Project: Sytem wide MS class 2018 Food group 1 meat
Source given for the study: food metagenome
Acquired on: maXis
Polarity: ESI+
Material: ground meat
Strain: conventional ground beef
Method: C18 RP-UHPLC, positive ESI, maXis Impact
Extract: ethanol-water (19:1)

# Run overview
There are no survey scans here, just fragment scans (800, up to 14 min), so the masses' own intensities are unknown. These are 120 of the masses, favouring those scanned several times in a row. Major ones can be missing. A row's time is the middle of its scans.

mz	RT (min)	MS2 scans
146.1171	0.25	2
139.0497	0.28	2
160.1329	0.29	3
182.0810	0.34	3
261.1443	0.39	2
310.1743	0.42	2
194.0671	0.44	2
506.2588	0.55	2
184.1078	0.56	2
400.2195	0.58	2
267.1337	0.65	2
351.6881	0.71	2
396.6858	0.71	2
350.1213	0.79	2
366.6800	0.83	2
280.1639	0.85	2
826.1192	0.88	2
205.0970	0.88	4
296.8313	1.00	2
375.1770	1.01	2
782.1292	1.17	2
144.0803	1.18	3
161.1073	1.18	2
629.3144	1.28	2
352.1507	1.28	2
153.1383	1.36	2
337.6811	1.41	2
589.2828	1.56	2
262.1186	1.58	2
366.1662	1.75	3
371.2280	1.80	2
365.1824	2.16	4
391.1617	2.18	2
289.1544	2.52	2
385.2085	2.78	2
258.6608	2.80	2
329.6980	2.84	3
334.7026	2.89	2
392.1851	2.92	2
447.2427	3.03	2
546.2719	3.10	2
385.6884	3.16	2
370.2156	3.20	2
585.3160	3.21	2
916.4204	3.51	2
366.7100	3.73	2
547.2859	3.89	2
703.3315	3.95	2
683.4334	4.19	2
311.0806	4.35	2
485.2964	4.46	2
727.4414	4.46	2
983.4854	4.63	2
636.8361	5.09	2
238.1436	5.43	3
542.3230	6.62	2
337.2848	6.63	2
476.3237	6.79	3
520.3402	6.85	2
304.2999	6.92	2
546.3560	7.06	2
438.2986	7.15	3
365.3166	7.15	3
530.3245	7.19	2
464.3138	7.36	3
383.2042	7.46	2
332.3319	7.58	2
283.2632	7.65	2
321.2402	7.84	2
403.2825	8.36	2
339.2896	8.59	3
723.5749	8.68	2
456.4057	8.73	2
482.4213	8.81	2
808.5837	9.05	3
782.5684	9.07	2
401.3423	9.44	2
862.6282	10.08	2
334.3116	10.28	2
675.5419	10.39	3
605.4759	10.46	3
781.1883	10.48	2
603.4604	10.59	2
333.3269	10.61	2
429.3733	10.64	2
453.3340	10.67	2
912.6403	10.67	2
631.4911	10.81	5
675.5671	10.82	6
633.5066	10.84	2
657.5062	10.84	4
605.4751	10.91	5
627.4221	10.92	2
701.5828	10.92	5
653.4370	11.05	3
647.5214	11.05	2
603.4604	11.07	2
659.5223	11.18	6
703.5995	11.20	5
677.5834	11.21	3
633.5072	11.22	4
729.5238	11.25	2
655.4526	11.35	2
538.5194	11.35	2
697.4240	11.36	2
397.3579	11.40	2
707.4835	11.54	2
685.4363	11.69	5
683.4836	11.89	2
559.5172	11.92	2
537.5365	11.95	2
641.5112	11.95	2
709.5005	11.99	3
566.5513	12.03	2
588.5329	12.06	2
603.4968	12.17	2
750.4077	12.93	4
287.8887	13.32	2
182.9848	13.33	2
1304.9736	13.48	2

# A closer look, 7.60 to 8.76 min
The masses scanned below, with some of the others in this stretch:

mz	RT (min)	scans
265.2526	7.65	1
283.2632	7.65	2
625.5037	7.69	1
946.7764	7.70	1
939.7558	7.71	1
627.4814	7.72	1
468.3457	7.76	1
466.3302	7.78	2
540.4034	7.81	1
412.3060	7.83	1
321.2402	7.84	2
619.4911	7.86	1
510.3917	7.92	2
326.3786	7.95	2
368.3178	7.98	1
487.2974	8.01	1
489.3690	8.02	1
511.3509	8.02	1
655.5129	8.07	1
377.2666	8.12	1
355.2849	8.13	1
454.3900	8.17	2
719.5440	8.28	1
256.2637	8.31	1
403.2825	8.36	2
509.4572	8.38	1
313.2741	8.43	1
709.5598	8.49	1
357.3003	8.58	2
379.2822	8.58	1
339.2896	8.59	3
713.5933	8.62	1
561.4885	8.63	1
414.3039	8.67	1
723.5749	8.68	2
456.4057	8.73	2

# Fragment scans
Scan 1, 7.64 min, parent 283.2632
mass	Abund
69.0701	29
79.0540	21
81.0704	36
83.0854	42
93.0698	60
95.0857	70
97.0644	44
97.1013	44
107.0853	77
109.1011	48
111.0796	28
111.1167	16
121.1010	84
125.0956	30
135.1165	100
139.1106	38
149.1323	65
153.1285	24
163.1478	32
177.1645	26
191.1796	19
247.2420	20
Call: Composition C18H35O2+; not identified further. (p = 1.00). Likely class: Fatty Acyls.
Annotated peaks: 69.0701: C5H9+ | 79.0540: C6H7+ | 81.0704: C6H9+ | 83.0854: C6H11+ | 93.0698: C7H9+ | 95.0857: C7H11+ loss of C11H24O2 | 97.0644: C6H9O+ loss of C12H26O | 97.1013: C7H13+ loss of C11H22O2 | 107.0853: C8H11+ | 109.1011: C8H13+ loss of C10H22O2 | 111.0796: C7H11O+ loss of C11H24O | 111.1167: C8H15+ loss of C10H20O2 | 121.1010: C9H13+ | 125.0956: C8H13O+ loss of C10H22O | 135.1165: C10H15+ | 139.1106: C9H15O+ loss of C9H20O | 149.1323: C11H17+ | 247.2420: C18H31+ loss of 2 H2O

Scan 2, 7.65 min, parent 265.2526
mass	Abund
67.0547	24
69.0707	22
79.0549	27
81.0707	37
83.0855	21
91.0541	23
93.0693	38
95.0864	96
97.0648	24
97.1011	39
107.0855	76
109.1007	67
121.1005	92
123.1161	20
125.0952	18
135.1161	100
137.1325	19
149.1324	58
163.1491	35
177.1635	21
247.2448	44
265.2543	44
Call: Composition C18H33O+; not identified further. (p = 1.00).
Annotated peaks: 67.0547: C5H7+ loss of C13H26O | 69.0707: C5H9+ loss of C13H24O | 79.0549: C6H7+ loss of C12H26O | 81.0707: C6H9+ loss of C12H24O | 83.0855: C6H11+ loss of C12H22O | 91.0541: C7H7+ | 93.0693: C7H9+ loss of C11H24O | 97.0648: C6H9O+ loss of C12H24 | 97.1011: C7H13+ loss of C11H20O | 107.0855: C8H11+ loss of C10H22O | 109.1007: C8H13+ loss of C10H20O | 121.1005: C9H13+ loss of C9H20O | 123.1161: C9H15+ loss of C9H18O | 125.0952: C8H13O+ loss of C10H20 | 135.1161: C10H15+ loss of C8H18O | 137.1325: C10H17+ loss of C8H16O | 149.1324: C11H17+ loss of C7H16O | 177.1635: C13H21+ loss of C5H12O | 265.2543: C18H33O+ precursor

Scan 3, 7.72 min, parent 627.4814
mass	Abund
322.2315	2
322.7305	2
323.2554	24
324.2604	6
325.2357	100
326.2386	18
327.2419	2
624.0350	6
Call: Best ion formula, uncertain: C34H68NaO8+. (p = 0.76).
Annotated peaks: 323.2554: C18H36NaO3+

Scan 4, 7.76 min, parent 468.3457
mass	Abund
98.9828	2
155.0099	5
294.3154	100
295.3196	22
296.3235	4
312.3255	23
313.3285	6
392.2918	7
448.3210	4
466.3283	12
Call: Probably LPE O-18:0, C23H50NO6P, as [M+H]+. (p = 0.89).
Annotated peaks: 155.0099: C3H8O5P+ | 294.3154: C20H40N+ | 312.3255: C20H42NO+ loss of C3H9O5P | 392.2918: C20H43NO4P+ loss of C3H8O2

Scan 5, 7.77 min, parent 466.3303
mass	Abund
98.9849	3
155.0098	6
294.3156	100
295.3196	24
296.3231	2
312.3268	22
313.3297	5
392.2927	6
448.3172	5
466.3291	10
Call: C23H49NO6P+; most likely C23H48NO6P as [M+H]+. No structure assigned. (p = 0.98). Likely class: Glycerophospholipids.
Chance of each structure for C23H48NO6P [M+H]+: 0.09 CCCCCCCCC=CCCCCCCCCNCCOP(=O)(O)OCC(O)CO (in silico) | 0.91 other
Annotated peaks: 155.0098: C3H8O5P+ | 294.3156: C20H40N+ loss of C3H9O6P | 312.3268: C20H42NO+ loss of C3H7O5P | 392.2927: C20H43NO4P+ loss of C3H6O2 | 448.3172: C23H47NO5P+ loss of H2O | 466.3291: C23H49NO6P+ precursor

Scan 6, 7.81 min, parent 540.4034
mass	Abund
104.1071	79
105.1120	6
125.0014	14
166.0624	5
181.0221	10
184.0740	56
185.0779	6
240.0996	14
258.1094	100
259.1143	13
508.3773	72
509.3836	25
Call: Neutral losses: CH4O to 508.3773. Low-mass fragments fit 104.1071 C5H14NO+. Often a marker: 104.1071 (choline); isomers are possible.

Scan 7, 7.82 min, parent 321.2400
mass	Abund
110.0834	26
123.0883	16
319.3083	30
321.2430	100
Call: Composition C18H34NaO3+; not identified further. This ion alone may not settle the call.

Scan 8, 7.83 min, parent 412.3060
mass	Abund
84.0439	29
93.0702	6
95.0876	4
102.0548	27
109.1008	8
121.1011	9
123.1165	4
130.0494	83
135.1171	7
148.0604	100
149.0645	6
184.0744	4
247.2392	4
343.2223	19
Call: Tentatively the lipid FA 18:1 amide of glutamic acid (C23H41NO5, [M+H]+). (p = 0.52).
Annotated peaks: 84.0439: C4H6NO+ | 93.0702: C7H9+ | 102.0548: C4H8NO2+ | 109.1008: C8H13+ | 121.1011: C9H13+ | 123.1165: C9H15+ | 130.0494: C5H8NO3+ | 135.1171: C10H15+ | 148.0604: C5H10NO4+

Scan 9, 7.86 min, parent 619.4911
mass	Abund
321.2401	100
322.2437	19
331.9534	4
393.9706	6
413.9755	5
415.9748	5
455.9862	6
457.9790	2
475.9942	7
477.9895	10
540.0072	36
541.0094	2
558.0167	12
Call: Composition C36H68NaO6+; not identified further. (p = 0.90).
Annotated peaks: 321.2401: C18H34NaO3+

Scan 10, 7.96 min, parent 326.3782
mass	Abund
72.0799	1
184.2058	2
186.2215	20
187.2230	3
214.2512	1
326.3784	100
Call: Didecyl-dimethylammonium, CCCCCCCCCC[N+](C)(C)CCCCCCCCCC or a close isomer (C22H48N, [M]+). (p = 0.96). Likely class: Organonitrogen compounds.
Annotated peaks: 72.0799: C4H10N+ | 184.2058: C12H26N+ loss of C10H22 | 186.2215: C12H28N+ loss of C10H20 | 326.3784: C22H48N+ precursor

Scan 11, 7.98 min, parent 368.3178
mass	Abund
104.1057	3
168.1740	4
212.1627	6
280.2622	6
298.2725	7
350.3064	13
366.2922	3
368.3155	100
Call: Neutral losses: H2O to 350.3064. Low-mass fragments fit 168.1740 C11H22N+.

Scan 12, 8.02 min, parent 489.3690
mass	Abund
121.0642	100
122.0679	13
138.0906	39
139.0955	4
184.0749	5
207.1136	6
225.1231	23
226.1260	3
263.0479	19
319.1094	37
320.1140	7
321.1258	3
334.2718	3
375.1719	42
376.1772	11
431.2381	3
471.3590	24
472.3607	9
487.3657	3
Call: C29H49N2O4+; most likely C29H48N2O4 as [M+H]+. No structure assigned. (p = 0.92).
Chance of each structure for C29H48N2O4 [M+H]+: 0.21 CCCCCCCCC=CCCCCCCCC(=O)NC(CO)C(=O)NCCc1ccc(O)cc1 (in silico) | 0.79 other
Annotated peaks: 121.0642: C8H9O+ | 138.0906: C8H12NO+ | 184.0749: C12H10NO+ | 225.1231: C11H17N2O3+ | 471.3590: C29H47N2O3+ loss of H2O

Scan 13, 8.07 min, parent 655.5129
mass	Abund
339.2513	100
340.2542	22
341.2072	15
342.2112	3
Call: Best ion formula, uncertain: C36H72NaO8+. (p = 0.86)

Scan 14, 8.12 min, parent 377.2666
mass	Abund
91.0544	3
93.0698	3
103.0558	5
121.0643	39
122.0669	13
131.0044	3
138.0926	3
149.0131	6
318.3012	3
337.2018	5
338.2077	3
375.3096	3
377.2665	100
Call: Probably MG 18:2, C21H38O4, as [M+Na]+. This ion alone may not settle the call. (p = 0.78).
Annotated peaks: 91.0544: C7H7+ | 93.0698: C7H9+ | 121.0643: C8H9O+ | 377.2665: C21H38NaO4+ precursor

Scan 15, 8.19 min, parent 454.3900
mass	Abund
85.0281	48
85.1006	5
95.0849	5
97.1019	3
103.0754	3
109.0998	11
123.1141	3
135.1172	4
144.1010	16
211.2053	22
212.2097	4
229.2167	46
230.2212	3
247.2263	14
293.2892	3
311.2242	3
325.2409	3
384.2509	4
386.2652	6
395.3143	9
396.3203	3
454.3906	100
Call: [M+H]+ of CAR 20:1, C27H51NO4 (rule-based lipid annotation).
Annotated peaks: 85.0281: C4H5O2+ | 85.1006: C6H13+ | 95.0849: C7H11+ | 97.1019: C7H13+ | 103.0754: C5H11O2+ | 135.1172: C10H15+ | 144.1010: C7H14NO2+ | 211.2053: C14H27O+ | 229.2167: C14H29O2+ | 247.2263: C14H31O3+ | 395.3143: C24H43O4+ loss of C3H9N | 454.3906: C27H52NO4+ precursor

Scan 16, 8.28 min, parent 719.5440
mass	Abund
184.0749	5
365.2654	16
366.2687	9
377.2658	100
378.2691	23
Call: Unassigned.

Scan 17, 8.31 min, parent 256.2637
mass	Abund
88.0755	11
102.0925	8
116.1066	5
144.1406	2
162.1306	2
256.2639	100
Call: [M+H]+ of C16H33NO; a weak lead is amylamine-C11:0, CCCCCCCCCCC(=O)NCCCCC or something close to it. (p = 0.69). Likely class: Fatty Acyls. A better scan would help confirm this.
Annotated peaks: 88.0755: C4H10NO+ loss of C12H24 | 116.1066: C6H14NO+ loss of C10H20 | 256.2639: C16H34NO+ precursor

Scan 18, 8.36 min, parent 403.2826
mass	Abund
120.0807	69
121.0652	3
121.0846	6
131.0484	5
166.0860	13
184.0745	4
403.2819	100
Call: Low-mass fragments fit 121.0652 C8H9O+, 120.0807 C8H10N+. Often a marker: 120.0807 (phenylalanine immonium); isomers are possible.

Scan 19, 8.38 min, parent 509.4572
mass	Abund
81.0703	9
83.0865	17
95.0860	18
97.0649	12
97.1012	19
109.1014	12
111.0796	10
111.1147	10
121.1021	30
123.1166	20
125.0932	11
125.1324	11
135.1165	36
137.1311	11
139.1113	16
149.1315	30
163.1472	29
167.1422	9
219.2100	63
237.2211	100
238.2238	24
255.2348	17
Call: Composition C32H61O4+; not identified further. (p = 1.00). Likely class: Fatty Acyls.
Annotated peaks: 81.0703: C6H9+ | 95.0860: C7H11+ | 97.0649: C6H9O+ | 97.1012: C7H13+ | 109.1014: C8H13+ | 111.0796: C7H11O+ | 123.1166: C9H15+ | 125.1324: C9H17+ | 135.1165: C10H15+ | 139.1113: C9H15O+ | 149.1315: C11H17+ | 163.1472: C12H19+ | 167.1422: C11H19O+ | 219.2100: C16H27+ | 237.2211: C16H29O+

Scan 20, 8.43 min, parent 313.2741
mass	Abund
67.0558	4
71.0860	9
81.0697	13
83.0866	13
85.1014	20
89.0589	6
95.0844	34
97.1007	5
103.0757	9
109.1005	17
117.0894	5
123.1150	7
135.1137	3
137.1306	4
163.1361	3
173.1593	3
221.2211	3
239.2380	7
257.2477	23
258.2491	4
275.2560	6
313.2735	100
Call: Tentatively the lipid MG 16:0 (C19H38O4, [M+H-H2O]+). A better scan would help confirm this. (p = 0.67).
Annotated peaks: 71.0860: C5H11+ | 81.0697: C6H9+ | 85.1014: C6H13+ | 95.0844: C7H11+ | 97.1007: C7H13+ | 103.0757: C5H11O2+ | 109.1005: C8H13+ | 257.2477: C16H33O2+ loss of C3H4O | 313.2735: C19H37O3+ precursor

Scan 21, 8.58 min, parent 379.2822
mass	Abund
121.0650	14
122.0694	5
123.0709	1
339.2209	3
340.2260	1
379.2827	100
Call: [M+Na]+ of MG 18:1, C21H40O4. This ion alone may not settle the call. (p = 0.91).
Annotated peaks: 121.0650: C8H9O+ | 379.2827: C21H40NaO4+ precursor

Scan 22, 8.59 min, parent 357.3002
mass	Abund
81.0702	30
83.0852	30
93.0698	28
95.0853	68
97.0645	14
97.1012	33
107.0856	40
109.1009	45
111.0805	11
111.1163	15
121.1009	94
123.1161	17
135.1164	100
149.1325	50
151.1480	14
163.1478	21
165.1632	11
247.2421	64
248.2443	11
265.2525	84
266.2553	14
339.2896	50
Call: Comes out with scan 21, and together they fit one molecule, C21H40O4, as [M+Na]+ there and [M+H]+ here. [M+H]+ of MG 18:1, C21H40O4; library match, given at the level the spectrum supports. Compound class: monoacylglycerol.
Annotated peaks: 81.0702: C6H9+ | 83.0852: C6H11+ | 93.0698: C7H9+ | 95.0853: C7H11+ | 97.0645: C6H9O+ | 97.1012: C7H13+ | 107.0856: C8H11+ | 109.1009: C8H13+ | 111.0805: C7H11O+ | 111.1163: C8H15+ | 121.1009: C9H13+ | 123.1161: C9H15+ | 135.1164: C10H15+ | 149.1325: C11H17+ | 151.1480: C11H19+ | 163.1478: C12H19+ | 165.1632: C12H21+ loss of C9H20O4 | 247.2421: C18H31+ | 265.2525: C18H33O+ loss of C3H8O3 | 339.2896: C21H39O3+ loss of H2O

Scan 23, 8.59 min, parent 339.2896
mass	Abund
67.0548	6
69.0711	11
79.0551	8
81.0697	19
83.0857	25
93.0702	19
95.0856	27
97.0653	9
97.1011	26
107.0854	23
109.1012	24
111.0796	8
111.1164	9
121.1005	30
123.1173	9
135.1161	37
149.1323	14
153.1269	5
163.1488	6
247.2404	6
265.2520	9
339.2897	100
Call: Composition C21H39O3+; not identified further. (p = 1.00). Likely class: Glycerolipids.
Annotated peaks: 67.0548: C5H7+ | 81.0697: C6H9+ | 83.0857: C6H11+ | 93.0702: C7H9+ | 95.0856: C7H11+ | 97.0653: C6H9O+ | 97.1011: C7H13+ | 107.0854: C8H11+ | 109.1012: C8H13+ | 111.0796: C7H11O+ | 111.1164: C8H15+ | 121.1005: C9H13+ | 123.1173: C9H15+ | 135.1161: C10H15+ | 149.1323: C11H17+ loss of C10H22O3 | 153.1269: C10H17O+ loss of C11H22O2 | 163.1488: C12H19+ loss of C9H20O3 | 247.2404: C18H31+ loss of C3H8O3 | 265.2520: C18H33O+ loss of C3H6O2 | 339.2897: C21H39O3+ precursor

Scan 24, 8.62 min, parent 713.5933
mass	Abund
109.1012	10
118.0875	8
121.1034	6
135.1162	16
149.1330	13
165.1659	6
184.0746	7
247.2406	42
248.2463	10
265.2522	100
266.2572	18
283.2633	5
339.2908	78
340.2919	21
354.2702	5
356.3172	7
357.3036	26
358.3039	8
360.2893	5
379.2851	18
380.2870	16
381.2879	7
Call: Elutes with scan 21, and the two masses fit one molecule, C21H40O4, as [M+Na]+ there and [2M+H]+ here. That would make the ion C42H81O8+.
Annotated peaks: 109.1012: C8H13+ | 135.1162: C10H15+ | 149.1330: C11H17+ | 247.2406: C18H31+ | 265.2522: C18H33O+ | 283.2633: C18H35O2+ | 379.2851: C23H39O4+

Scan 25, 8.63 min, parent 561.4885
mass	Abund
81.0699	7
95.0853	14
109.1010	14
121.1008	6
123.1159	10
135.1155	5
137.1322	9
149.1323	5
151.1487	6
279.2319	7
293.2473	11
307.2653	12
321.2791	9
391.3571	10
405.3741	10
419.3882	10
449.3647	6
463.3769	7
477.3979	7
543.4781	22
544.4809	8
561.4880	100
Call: Composition C36H65O4+; not identified further. (p = 0.99). Likely class: Fatty Acyls.
Annotated peaks: 81.0699: C6H9+ | 95.0853: C7H11+ | 109.1010: C8H13+ | 121.1008: C9H13+ | 123.1159: C9H15+ | 137.1322: C10H17+ | 149.1323: C11H17+ | 151.1487: C11H19+ | 279.2319: C18H31O2+ | 293.2473: C19H33O2+ | 321.2791: C21H37O2+ | 391.3571: C26H47O2+ loss of C10H18O2 | 405.3741: C27H49O2+ loss of C9H16O2 | 419.3882: C28H51O2+ loss of C8H14O2 | 463.3769: C29H51O4+ loss of C7H14 | 543.4781: C36H63O3+ loss of H2O | 561.4880: C36H65O4+ precursor

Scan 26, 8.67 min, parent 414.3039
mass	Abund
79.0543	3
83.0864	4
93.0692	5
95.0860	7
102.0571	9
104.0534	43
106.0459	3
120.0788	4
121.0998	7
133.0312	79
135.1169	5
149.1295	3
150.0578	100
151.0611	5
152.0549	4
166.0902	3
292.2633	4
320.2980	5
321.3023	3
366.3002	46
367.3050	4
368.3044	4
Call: FA 18:1 amide of methionine, C23H43NO3S, [M+H]+ (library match). Belongs to N-acyl amide.
Annotated peaks: 79.0543: C6H7+ | 93.0692: C7H9+ | 95.0860: C7H11+ | 104.0534: C4H10NS+ | 133.0312: C5H9O2S+ | 135.1169: C10H15+ | 150.0578: C5H12NO2S+ | 292.2633: C19H34NO+ loss of C4H10O2S | 366.3002: C22H40NO3+ loss of CH4S

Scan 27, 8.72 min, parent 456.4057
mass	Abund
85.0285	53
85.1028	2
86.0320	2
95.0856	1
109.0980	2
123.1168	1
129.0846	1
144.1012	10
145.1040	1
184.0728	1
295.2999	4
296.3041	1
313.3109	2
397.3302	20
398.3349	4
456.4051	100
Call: acylcarnitine; CAR 20:0; C27H53NO4; [M+H]+. Branching and the place of the chain on the backbone are not determined.
Annotated peaks: 85.0285: C4H5O2+ | 144.1012: C7H14NO2+ | 295.2999: C20H39O+ loss of C7H15NO3 | 397.3302: C24H45O4+ loss of C3H9N | 456.4051: C27H54NO4+ precursor

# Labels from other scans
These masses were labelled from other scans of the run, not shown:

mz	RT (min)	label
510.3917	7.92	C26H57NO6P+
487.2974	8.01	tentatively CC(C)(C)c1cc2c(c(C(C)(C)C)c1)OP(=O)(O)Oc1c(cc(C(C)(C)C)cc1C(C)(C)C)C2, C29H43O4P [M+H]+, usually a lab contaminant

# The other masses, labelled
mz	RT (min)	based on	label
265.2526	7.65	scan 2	C18H33O+
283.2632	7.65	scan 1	C18H35O2+
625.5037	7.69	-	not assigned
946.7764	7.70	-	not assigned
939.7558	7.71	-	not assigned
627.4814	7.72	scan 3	tentatively C34H68NaO8+
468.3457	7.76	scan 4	likely LPE O-18:0, C23H50NO6P [M+H]+
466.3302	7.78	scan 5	probably C23H48NO6P [M+H]+
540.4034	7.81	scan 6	not assigned
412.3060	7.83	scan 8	tentatively FA 18:1 amide of glutamic acid, C23H41NO5 [M+H]+
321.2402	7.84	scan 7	probably C18H34NaO3+
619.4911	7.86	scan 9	C36H68NaO6+
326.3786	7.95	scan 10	Didecyl-dimethylammonium or an isomer, C22H48N [M]+, usually a lab contaminant
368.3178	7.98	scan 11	not assigned
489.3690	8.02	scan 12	probably C29H48N2O4 [M+H]+
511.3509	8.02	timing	probably [M+Na]+ of the molecule that gives 489.3690 (C29H48N2O4)
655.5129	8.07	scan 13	tentatively C36H72NaO8+
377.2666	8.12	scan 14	likely MG 18:2, C21H38O4 [M+Na]+
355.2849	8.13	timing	probably [M+H]+ of the molecule that gives 377.2666 (likely MG 18:2)
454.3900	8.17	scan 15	CAR 20:1, C27H51NO4 [M+H]+
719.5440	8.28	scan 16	not assigned
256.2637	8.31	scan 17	tentatively amylamine-C11:0 or an isomer, C16H33NO [M+H]+
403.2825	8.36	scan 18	not assigned
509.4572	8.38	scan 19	C32H61O4+
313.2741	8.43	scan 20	tentatively MG 16:0, C19H38O4 [M+H-H2O]+
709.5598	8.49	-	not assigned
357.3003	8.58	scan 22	putatively MG 18:1, C21H40O4 [M+H]+
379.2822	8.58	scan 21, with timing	probably [M+Na]+ of the molecule that gives 357.3003 (putatively MG 18:1)
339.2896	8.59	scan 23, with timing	probably [M+H-H2O]+ of the molecule that gives 357.3003 (putatively MG 18:1)
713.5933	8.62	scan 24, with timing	probably [2M+H]+ of the molecule that gives 357.3003 (putatively MG 18:1)
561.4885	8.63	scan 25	C36H65O4+
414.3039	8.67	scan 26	putatively FA 18:1 amide of methionine, C23H43NO3S [M+H]+
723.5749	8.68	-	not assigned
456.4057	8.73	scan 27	CAR 20:0, C27H53NO4 [M+H]+

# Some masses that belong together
- At 8.02 min, 2 masses probably come from one molecule, C29H48N2O4: 489.3690 [M+H]+ and 511.3509 [M+Na]+.
- At 8.12 min, 2 masses probably come from one molecule, likely MG 18:2 (C21H38O4): 377.2666 [M+Na]+ and 355.2849 [M+H]+.
- At 8.58 min, 4 masses probably come from one molecule, putatively MG 18:1 (C21H40O4): 357.3003 [M+H]+, 379.2822 [M+Na]+, 339.2896 [M+H-H2O]+ and 713.5933 [2M+H]+.